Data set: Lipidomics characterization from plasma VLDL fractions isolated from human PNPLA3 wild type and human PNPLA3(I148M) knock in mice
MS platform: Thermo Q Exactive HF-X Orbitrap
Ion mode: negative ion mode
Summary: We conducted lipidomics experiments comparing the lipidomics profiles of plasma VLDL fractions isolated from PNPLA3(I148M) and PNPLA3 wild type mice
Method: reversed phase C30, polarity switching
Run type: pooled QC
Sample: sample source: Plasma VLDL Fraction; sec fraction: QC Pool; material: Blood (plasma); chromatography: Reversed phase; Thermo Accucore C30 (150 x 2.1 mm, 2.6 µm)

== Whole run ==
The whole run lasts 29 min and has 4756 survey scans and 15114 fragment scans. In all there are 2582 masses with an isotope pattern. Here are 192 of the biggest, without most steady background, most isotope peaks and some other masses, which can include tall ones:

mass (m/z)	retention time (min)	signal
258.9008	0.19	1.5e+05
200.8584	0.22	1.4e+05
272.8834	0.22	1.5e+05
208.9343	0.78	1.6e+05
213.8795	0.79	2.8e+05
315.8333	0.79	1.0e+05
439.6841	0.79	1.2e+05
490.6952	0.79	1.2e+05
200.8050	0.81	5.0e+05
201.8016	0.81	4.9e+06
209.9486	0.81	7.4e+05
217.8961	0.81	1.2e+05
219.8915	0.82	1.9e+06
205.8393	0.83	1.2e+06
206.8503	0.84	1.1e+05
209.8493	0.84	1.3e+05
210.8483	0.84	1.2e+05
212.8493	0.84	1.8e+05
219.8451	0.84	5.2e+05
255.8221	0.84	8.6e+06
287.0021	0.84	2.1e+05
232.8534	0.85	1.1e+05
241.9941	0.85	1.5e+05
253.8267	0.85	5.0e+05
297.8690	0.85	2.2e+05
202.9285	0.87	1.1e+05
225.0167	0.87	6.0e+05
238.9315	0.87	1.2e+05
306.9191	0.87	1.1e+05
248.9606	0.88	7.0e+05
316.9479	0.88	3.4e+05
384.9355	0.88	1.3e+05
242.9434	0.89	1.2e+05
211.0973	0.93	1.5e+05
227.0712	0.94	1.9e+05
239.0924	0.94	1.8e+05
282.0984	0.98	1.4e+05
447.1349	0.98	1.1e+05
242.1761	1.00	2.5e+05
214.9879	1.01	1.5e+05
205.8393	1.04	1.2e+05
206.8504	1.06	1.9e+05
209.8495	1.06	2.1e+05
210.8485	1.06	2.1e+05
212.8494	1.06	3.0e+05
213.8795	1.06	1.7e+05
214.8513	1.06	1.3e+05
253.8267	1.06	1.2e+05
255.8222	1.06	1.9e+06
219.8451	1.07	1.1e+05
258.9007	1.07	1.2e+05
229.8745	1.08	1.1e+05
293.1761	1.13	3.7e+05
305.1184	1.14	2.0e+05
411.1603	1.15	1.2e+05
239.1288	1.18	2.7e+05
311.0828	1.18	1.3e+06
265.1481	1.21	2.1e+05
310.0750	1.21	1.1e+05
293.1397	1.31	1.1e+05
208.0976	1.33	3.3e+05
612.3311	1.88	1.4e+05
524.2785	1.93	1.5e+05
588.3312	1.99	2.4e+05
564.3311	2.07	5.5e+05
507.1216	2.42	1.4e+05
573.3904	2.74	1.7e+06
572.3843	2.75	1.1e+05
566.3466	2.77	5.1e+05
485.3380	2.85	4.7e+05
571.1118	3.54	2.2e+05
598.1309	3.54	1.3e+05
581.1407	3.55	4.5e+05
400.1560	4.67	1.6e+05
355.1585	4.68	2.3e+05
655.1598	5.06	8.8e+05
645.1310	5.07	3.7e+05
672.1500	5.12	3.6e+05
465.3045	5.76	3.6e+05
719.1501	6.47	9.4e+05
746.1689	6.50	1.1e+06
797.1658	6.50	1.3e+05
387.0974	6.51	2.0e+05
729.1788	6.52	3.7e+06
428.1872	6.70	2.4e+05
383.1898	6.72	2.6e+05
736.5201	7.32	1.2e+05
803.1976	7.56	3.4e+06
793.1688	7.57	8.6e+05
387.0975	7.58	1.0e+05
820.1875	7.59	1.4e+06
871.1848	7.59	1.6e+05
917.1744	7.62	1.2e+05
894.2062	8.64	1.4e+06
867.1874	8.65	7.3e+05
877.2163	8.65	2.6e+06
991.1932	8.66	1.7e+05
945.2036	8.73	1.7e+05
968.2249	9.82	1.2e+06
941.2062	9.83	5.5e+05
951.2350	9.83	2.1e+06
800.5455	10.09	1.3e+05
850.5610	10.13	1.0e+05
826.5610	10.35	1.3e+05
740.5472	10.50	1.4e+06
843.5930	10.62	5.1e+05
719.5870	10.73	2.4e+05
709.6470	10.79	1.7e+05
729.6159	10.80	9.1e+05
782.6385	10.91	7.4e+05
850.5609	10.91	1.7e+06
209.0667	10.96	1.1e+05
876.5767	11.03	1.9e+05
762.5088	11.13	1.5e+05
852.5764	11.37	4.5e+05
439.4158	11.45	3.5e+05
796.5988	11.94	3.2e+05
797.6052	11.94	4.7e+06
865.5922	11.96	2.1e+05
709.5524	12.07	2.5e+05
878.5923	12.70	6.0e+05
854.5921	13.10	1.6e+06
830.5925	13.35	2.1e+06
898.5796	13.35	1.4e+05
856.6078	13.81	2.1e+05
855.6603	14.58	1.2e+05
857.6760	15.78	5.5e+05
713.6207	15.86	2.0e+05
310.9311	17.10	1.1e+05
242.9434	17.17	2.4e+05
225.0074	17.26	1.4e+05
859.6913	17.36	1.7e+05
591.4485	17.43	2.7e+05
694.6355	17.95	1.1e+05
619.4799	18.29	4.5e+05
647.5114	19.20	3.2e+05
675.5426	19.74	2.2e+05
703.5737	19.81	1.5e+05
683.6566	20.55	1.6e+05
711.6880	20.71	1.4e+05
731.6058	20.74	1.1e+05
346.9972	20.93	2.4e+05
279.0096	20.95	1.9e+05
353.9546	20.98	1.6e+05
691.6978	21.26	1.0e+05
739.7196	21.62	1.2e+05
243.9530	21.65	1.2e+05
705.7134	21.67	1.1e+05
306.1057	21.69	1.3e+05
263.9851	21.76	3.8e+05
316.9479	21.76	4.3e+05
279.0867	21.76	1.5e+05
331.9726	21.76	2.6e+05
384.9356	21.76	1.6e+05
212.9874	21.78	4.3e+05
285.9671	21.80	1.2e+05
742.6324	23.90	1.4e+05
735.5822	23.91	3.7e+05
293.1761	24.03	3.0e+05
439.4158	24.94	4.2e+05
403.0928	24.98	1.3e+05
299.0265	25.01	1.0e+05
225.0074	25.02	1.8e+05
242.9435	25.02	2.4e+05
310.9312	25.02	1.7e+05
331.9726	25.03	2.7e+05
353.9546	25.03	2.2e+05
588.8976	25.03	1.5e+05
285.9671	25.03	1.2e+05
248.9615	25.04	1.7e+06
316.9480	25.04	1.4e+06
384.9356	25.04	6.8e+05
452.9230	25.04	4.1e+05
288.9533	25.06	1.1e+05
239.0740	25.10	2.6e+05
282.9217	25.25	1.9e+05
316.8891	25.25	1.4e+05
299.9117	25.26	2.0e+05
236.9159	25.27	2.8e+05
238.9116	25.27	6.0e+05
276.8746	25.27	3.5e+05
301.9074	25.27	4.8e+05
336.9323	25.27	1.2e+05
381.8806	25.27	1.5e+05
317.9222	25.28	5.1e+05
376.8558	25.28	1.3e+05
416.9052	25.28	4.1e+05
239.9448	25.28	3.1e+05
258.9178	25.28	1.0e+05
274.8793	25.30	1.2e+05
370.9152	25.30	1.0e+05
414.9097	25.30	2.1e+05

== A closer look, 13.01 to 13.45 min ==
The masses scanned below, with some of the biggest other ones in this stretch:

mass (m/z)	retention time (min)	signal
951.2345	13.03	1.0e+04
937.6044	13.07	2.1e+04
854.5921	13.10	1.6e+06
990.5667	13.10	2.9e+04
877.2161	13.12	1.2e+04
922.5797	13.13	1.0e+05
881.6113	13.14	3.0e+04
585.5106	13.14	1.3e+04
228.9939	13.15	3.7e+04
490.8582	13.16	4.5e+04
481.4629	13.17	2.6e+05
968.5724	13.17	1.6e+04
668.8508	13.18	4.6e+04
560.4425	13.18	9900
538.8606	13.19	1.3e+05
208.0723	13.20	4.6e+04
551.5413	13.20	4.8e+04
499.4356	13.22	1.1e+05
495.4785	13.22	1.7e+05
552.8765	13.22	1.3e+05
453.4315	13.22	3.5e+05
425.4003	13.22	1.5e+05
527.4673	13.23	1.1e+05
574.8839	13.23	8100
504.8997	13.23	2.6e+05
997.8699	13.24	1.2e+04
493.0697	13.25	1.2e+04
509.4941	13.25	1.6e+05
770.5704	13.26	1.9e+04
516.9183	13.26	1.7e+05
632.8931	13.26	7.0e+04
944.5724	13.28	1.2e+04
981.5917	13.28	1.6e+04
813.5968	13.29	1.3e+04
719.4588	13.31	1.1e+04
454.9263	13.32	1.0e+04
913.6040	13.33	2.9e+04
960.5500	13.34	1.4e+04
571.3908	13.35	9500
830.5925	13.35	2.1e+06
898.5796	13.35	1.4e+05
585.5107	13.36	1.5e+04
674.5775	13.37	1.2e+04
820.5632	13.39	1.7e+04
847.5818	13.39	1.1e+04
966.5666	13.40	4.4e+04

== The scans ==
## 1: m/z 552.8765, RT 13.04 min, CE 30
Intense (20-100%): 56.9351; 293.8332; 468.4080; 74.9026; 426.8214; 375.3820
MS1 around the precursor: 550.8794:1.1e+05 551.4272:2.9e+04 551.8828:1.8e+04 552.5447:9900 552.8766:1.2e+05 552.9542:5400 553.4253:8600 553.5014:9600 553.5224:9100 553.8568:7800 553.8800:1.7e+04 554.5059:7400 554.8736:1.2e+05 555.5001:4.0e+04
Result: Reads as inorganic or metal-containing ion. (p = 0.65)

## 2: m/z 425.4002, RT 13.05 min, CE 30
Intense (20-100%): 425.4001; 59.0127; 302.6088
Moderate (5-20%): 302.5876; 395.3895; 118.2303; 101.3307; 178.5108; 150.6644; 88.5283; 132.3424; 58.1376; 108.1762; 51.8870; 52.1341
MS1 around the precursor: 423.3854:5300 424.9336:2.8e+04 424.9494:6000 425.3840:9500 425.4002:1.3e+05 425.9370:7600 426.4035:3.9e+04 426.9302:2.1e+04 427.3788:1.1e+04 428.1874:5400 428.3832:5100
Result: The ion is C27H53O3-.

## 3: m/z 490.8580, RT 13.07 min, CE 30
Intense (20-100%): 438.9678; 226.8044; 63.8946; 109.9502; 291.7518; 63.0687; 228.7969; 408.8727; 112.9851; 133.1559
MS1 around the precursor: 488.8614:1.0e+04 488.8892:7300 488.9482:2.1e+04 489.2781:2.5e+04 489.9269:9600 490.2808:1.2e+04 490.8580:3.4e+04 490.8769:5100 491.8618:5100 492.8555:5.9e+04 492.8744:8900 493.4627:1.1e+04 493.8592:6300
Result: Reads as inorganic or metal-containing ion. (p = 0.65)

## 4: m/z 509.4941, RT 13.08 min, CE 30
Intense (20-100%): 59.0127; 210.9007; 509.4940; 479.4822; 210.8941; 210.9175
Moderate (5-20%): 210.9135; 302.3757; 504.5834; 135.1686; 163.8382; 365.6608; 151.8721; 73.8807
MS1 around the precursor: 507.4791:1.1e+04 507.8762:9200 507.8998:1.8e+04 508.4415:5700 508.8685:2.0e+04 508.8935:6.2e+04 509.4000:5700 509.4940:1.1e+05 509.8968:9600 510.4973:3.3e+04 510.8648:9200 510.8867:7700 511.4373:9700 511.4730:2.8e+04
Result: Best ion formula, uncertain: C33H65O3-. This scan alone may not settle the call.

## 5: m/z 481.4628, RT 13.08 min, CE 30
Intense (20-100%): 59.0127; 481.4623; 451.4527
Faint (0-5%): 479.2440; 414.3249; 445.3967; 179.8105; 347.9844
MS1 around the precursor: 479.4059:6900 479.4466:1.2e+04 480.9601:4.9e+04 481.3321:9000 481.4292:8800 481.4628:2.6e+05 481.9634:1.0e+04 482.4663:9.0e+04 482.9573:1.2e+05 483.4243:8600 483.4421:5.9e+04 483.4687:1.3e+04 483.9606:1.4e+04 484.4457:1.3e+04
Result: Best ion formula, uncertain: C31H61O3-.

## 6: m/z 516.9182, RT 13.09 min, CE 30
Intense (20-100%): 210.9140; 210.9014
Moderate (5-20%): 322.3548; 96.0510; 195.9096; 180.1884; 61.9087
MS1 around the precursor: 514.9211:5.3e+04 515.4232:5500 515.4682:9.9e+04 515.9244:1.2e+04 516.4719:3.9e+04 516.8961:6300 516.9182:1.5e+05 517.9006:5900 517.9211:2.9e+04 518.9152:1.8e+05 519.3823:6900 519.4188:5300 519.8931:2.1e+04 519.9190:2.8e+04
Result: Reads as inorganic or metal-containing ion. (p = 0.65)

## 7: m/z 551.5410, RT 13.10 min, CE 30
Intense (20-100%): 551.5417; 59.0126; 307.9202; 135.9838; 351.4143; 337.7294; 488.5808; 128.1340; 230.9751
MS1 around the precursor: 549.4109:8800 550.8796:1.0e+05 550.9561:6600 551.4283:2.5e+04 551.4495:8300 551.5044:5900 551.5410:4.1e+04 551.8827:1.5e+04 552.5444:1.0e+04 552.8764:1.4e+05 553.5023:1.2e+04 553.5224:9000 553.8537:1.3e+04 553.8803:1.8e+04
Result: Reads as inorganic or metal-containing ion. (p = 0.65) The spectrum may be mixed.

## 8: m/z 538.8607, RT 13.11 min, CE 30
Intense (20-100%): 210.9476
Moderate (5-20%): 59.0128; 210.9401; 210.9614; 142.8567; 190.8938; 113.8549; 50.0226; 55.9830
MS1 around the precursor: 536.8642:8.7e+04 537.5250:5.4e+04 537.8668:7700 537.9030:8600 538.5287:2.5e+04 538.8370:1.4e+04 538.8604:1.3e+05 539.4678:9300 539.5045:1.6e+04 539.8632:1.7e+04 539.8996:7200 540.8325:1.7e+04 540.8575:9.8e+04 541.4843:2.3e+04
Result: Reads as inorganic or metal-containing ion. (p = 0.65)

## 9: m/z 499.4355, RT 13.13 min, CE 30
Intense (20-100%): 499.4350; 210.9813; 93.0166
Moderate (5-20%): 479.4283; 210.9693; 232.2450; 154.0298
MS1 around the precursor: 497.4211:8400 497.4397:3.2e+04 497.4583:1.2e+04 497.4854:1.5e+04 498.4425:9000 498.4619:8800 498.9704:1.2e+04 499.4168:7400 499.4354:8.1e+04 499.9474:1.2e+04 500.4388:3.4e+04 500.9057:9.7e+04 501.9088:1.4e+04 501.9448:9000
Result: Best ion formula, uncertain: C30H59O5-. Another ion of the same compound would help confirm this. Some main peaks are unassigned, so the spectrum may be mixed.

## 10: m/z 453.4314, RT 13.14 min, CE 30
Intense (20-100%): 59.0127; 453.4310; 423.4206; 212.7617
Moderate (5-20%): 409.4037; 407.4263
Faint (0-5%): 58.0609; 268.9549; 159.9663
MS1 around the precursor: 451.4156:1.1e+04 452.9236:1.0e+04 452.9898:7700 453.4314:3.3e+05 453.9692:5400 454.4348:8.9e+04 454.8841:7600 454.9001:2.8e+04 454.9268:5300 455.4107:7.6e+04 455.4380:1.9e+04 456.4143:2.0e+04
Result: The ion is C29H57O3-.

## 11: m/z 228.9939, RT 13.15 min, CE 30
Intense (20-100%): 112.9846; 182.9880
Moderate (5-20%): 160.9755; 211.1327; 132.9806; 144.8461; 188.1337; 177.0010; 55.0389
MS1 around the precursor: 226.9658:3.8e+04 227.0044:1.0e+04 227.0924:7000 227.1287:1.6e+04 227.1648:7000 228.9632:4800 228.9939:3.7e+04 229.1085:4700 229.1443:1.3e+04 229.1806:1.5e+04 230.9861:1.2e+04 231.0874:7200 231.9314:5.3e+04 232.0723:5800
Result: Best ion formula, uncertain: C4H3F6O4-. This scan alone may not settle the call. (p = 0.88) The spectrum may be mixed.
Fragment ions:
- m/z 182.9880 C3HF6O2- loss of CH2O2
- m/z 112.9846 C2F3O2- loss of C2H3F3O2

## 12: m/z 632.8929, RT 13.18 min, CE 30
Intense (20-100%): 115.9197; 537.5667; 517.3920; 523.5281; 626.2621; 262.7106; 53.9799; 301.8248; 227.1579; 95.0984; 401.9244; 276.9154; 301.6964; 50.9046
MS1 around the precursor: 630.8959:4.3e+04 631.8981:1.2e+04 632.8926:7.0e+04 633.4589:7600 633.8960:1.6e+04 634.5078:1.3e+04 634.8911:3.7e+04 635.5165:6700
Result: Reads as inorganic or metal-containing ion. (p = 0.65)

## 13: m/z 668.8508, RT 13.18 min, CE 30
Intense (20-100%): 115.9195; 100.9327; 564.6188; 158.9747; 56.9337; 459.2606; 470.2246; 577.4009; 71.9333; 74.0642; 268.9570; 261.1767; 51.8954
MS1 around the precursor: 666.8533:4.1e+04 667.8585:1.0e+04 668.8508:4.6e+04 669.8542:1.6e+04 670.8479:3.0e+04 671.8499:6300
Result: Reads as inorganic or metal-containing ion. (p = 0.65)

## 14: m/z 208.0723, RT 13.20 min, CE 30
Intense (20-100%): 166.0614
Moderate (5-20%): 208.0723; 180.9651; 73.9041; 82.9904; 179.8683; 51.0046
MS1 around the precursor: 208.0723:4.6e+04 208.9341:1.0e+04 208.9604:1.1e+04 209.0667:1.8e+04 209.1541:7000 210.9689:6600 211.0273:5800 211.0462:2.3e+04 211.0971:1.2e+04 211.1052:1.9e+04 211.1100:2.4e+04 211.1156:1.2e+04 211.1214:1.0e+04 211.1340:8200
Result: Tentative formulas, best first: C9H10N3O3-, score 0.09. Losses from the precursor: C2H2O to 166.0614.

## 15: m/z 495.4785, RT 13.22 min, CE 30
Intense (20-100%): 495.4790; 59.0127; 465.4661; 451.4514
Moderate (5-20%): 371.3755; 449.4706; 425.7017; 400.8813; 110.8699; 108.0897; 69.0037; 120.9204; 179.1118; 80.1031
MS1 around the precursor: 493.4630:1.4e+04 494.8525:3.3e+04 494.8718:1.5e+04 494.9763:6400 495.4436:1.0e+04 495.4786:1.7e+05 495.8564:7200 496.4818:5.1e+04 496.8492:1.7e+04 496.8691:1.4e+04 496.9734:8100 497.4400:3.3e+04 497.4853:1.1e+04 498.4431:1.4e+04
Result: Losses from the precursor: CH2O to 465.4661, CH2O2 to 449.4706.

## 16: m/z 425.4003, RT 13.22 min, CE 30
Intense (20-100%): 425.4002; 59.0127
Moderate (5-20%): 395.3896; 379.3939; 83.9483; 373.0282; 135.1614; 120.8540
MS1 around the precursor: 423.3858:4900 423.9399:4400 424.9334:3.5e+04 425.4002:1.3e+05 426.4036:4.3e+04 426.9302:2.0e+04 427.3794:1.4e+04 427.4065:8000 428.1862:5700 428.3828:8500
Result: The ion is C27H53O3-.

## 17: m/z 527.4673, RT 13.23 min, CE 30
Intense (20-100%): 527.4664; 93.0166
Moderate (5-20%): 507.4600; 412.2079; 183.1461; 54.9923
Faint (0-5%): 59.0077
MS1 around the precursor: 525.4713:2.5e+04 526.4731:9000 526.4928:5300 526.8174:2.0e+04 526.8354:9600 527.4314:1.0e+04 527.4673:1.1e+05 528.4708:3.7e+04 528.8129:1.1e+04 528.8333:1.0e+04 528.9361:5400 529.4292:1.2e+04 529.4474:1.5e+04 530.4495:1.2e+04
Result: Best ion formula, uncertain: C32H63O5-. Another ion of the same compound would help confirm this.

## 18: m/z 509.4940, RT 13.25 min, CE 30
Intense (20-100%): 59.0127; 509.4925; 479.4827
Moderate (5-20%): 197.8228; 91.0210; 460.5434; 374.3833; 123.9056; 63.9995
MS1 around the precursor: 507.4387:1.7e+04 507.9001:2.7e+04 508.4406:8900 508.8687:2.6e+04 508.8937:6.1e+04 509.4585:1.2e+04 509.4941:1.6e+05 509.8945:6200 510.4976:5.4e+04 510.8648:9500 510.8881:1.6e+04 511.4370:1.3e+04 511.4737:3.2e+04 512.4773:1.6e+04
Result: Best ion formula, uncertain: C33H65O3-.

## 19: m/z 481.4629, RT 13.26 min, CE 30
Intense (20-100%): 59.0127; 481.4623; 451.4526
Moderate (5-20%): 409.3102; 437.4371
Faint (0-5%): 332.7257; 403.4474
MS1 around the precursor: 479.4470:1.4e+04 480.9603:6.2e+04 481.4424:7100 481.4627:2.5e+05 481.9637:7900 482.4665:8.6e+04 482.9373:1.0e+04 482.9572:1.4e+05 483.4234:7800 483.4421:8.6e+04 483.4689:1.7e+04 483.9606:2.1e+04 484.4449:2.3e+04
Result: The ion is C31H61O3-.

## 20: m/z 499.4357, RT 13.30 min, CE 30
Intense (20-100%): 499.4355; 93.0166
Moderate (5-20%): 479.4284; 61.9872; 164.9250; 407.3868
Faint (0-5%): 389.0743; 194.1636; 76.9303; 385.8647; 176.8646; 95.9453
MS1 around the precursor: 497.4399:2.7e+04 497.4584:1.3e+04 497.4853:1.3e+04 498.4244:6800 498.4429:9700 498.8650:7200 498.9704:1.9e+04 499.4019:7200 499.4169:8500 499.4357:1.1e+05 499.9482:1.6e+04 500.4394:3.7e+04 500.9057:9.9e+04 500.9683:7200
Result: Best ion formula, uncertain: C30H59O5-. Another ion of the same compound would help confirm this.

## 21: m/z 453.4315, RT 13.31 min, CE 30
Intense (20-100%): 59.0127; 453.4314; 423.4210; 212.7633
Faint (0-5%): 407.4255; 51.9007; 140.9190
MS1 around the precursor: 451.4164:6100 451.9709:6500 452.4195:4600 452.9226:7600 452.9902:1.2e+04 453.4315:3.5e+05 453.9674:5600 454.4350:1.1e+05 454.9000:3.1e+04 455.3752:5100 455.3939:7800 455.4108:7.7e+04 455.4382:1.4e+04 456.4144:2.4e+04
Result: The ion is C29H57O3-. (p = 0.99). Class: Fatty Acyls.
Fragment ions:
- m/z 453.4314 precursor
- m/z 423.4210 C28H55O2- loss of CH2O
- m/z 407.4255 C28H55O- loss of CH2O2
- m/z 59.0127 C2H3O2-

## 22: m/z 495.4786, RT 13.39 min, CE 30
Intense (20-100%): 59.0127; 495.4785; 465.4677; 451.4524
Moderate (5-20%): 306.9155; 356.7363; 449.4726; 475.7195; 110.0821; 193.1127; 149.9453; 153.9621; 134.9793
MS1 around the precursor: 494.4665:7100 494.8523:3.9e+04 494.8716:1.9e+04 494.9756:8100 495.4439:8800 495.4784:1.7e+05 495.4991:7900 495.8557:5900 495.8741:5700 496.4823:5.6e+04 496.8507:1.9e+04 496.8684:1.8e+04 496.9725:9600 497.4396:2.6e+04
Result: Losses from the precursor: CH2O to 465.4677, CH2O2 to 449.4726.

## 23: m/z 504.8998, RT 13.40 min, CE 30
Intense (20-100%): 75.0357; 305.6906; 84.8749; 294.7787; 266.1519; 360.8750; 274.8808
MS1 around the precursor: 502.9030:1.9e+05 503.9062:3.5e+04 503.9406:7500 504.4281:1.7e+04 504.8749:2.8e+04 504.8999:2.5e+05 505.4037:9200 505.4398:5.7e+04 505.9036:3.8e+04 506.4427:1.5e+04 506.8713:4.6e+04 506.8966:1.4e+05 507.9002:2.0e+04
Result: Reads as inorganic or metal-containing ion. (p = 0.65)

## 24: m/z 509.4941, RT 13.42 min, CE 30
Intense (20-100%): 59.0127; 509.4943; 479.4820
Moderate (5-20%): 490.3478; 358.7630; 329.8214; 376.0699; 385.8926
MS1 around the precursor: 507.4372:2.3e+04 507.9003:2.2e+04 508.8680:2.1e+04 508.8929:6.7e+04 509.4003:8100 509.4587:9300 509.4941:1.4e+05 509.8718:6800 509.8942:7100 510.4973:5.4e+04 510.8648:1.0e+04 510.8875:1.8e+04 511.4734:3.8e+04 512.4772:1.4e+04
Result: Best ion formula, uncertain: C33H65O3-. This scan alone may not settle the call.

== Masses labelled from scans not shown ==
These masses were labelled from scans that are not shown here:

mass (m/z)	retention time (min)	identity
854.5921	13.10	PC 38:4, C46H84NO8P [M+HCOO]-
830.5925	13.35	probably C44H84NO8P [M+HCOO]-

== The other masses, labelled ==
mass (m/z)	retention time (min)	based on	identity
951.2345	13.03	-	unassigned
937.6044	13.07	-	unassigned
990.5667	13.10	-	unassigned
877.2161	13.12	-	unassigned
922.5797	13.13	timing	probably [M+HCOO+HCOONa]- of the molecule that gives 854.5921 (PC 38:4)
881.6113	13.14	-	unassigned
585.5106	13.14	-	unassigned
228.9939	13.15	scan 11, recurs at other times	tentatively C4H3F6O4- (the spectrum may be mixed) (perhaps background, or a peak's tail)
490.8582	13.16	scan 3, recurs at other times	probably an inorganic or metal-containing ion (perhaps background, or a peak's tail)
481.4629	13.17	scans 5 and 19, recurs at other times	tentatively C31H61O3- (perhaps background, or a peak's tail)
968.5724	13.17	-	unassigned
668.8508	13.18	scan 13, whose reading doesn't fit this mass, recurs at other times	unassigned (perhaps background, or a peak's tail)
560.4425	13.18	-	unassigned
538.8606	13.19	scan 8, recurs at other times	probably an inorganic or metal-containing ion (perhaps background, or a peak's tail)
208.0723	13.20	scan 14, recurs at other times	unassigned (perhaps background, or a peak's tail)
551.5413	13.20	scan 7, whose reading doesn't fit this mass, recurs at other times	unassigned (perhaps background, or a peak's tail)
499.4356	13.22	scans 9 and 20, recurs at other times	tentatively C30H59O5- (the spectrum may be mixed) (perhaps background, or a peak's tail)
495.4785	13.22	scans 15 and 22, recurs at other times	unassigned (perhaps background, or a peak's tail)
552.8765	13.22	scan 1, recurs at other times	probably an inorganic or metal-containing ion (perhaps background, or a peak's tail)
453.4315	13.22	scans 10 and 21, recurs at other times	probably C29H57O3- (perhaps background, or a peak's tail)
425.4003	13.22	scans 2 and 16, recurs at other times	probably C27H53O3- (perhaps background, or a peak's tail)
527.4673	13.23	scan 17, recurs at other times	tentatively C32H63O5- (perhaps background, or a peak's tail)
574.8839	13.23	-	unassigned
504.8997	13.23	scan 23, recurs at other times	probably an inorganic or metal-containing ion (perhaps background, or a peak's tail)
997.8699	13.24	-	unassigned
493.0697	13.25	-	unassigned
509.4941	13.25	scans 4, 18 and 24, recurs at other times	tentatively C33H65O3- (perhaps background, or a peak's tail)
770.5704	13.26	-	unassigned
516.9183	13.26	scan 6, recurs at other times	probably an inorganic or metal-containing ion (perhaps background, or a peak's tail)
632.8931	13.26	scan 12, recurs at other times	probably an inorganic or metal-containing ion (perhaps background, or a peak's tail)
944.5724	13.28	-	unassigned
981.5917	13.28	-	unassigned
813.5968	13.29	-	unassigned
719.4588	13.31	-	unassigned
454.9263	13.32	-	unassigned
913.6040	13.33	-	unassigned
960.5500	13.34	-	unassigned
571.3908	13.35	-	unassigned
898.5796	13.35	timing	probably [M+HCOO+HCOONa]- of the molecule that gives 830.5925 (C44H84NO8P)
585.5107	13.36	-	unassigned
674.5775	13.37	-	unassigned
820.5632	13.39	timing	probably [M+Cl]- of the molecule that gives 830.5925 (C44H84NO8P)
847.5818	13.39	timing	probably [M+NO3]- of the molecule that gives 830.5925 (C44H84NO8P)
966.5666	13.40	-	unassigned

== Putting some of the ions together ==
- At 13.10 min, 2 masses probably come from one molecule, PC 38:4 (C46H84NO8P): 854.5921 [M+HCOO]- and 922.5797 [M+HCOO+HCOONa]-.
- At 13.35 min, 4 masses probably come from one molecule, C44H84NO8P: 830.5925 [M+HCOO]-, 820.5632 [M+Cl]-, 847.5818 [M+NO3]- and 898.5796 [M+HCOO+HCOONa]-.